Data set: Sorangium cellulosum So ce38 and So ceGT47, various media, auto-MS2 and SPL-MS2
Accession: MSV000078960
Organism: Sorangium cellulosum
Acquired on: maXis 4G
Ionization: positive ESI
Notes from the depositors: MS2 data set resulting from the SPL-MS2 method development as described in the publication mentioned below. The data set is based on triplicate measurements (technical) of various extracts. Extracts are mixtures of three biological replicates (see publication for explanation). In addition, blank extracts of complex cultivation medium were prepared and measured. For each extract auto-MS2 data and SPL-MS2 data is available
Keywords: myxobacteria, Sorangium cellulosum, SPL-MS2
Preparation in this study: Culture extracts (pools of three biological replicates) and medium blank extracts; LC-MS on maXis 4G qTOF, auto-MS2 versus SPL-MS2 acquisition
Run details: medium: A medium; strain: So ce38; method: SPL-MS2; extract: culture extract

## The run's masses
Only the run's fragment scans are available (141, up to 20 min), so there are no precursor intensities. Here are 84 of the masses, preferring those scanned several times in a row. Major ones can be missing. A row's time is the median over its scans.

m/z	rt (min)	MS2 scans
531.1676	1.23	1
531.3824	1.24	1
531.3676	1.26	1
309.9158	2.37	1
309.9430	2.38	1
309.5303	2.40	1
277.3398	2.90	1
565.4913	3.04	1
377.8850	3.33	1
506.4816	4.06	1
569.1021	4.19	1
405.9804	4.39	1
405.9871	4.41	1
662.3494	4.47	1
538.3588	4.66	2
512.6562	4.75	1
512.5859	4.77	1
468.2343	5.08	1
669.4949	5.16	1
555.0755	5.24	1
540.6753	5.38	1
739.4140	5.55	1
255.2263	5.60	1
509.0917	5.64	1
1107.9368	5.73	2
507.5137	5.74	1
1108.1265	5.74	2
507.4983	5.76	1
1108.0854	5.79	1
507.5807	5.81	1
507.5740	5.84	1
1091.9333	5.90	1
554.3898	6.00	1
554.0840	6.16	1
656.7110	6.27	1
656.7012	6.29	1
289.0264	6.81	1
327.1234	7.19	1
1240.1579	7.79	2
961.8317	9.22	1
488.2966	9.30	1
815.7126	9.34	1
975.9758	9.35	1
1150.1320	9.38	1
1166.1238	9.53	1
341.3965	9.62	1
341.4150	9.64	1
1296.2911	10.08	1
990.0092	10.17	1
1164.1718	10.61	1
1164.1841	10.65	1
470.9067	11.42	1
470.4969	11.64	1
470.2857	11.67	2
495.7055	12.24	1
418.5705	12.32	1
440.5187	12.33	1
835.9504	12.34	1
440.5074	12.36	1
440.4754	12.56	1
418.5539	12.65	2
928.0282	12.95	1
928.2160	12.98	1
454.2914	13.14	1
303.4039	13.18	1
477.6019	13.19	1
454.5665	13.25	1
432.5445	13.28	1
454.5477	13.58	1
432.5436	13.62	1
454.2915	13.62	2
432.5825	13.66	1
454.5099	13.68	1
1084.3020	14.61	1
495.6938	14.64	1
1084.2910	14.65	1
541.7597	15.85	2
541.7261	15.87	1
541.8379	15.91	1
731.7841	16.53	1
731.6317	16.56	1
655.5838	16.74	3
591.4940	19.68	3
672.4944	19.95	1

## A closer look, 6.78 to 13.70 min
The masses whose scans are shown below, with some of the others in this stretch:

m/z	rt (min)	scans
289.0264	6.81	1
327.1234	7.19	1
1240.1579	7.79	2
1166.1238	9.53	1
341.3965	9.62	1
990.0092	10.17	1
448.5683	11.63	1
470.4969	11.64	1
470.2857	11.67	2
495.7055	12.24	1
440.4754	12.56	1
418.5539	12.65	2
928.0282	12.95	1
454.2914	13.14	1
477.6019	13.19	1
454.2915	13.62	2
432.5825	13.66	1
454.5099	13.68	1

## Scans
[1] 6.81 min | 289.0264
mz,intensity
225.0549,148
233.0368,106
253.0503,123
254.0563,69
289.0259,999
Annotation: C15H10ClO4+; most likely C15H9ClO4 as [M+H]+. No structure assigned.
Peak formulas, by exact mass:
- m/z 225.0549 C14H9O3+ (loss of CHClO)
- m/z 233.0368 C13H10ClO2+ (loss of C2O2)
- m/z 253.0503 C15H9O4+ (loss of HCl)
- m/z 254.0563 C15H10O4+•
- m/z 289.0259 precursor
Ranked candidates for C15H9ClO4 [M+H]+:
- 0.12 3-(2-chlorophenyl)-5,7-dihydroxychromen-4-one, O=c1c(-c2ccccc2Cl)coc2cc(O)cc(O)c12
- 0.07 [4-(7-hydroxy-4-oxochromen-3-yl)phenyl] hypochlorite, O=c1c(-c2ccc(OCl)cc2)coc2cc(O)ccc12
- 0.06 3-(4-chlorophenyl)-6,8-dihydroxychromen-4-one, O=c1c(-c2ccc(Cl)cc2)coc2c(O)cc(O)cc12
- 0.05 5-chloro-7-hydroxy-3-(4-hydroxyphenyl)chromen-4-one, O=c1c(-c2ccc(O)cc2)coc2cc(O)cc(Cl)c12
- 0.70 not listed

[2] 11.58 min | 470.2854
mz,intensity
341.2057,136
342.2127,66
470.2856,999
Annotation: Best ion formula, uncertain: C21H45NO8P+. This ion alone may not settle the call.

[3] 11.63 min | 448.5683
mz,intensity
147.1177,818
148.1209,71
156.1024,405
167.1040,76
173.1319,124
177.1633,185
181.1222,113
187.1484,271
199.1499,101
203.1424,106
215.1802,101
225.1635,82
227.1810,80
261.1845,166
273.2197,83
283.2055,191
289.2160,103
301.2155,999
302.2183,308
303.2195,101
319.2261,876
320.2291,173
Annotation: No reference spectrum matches. Formula: undetermined. By mass alone: 156.1024 C8H14NO2+, 147.1177 C11H15+.

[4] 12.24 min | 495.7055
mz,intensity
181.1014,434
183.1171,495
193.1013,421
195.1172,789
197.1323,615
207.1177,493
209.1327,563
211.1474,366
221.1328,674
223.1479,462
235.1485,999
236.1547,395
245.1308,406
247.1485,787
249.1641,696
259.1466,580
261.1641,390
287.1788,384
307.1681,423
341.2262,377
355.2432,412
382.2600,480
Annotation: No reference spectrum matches. Formula: undetermined.

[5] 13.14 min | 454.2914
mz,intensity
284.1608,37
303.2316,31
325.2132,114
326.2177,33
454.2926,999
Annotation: Likely Pellasoren A, CCC=C(OC)C(=O)NC(C)C=C(C)C=C(C)C=CCC(C)C1OC(=O)C(C)CC1C or a close isomer (C26H41NO4, [M+Na]+). This scan alone may not settle the call.
Peak formulas, by exact mass:
- m/z 284.1608 C16H23NNaO2+
- m/z 325.2132 C20H30NaO2+
- m/z 454.2926 precursor
Ranked candidates for C26H41NO4 [M+Na]+:
- 0.27 Pellasoren A, CCC=C(OC)C(=O)NC(C)C=C(C)C=C(C)C=CCC(C)C1OC(=O)C(C)CC1C
- 0.08 CC(=O)C1CCC2C3CCC4CC(O)C(N5CCOC(C)C5)CC4(C)C3C(=O)CC12C
- 0.65 not listed

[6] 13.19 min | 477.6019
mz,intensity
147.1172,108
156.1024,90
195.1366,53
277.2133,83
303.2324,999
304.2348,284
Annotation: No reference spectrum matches. Formula: undetermined. By mass alone: 156.1024 C8H14NO2+, 147.1172 C11H15+.

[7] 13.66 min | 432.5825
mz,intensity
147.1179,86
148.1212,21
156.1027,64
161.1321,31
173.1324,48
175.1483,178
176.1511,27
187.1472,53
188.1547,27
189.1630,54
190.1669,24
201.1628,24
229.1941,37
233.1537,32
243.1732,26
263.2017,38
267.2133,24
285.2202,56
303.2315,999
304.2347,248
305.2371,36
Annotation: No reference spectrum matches. Formula: undetermined. By mass alone: 156.1027 C8H14NO2+, 147.1179 C11H15+.

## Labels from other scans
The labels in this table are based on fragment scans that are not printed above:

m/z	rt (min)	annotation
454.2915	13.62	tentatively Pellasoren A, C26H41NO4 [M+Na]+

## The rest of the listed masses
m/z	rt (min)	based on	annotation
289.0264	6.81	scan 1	probably C15H9ClO4 [M+H]+
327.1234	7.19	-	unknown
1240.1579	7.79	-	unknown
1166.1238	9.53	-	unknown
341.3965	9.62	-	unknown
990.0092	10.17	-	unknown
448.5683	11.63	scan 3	unknown
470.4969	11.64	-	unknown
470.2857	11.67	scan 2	tentatively C21H45NO8P+
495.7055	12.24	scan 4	unknown
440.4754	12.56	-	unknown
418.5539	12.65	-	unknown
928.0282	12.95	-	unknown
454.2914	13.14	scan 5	likely Pellasoren A or an isomer, C26H41NO4 [M+Na]+
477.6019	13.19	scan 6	unknown
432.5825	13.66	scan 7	unknown
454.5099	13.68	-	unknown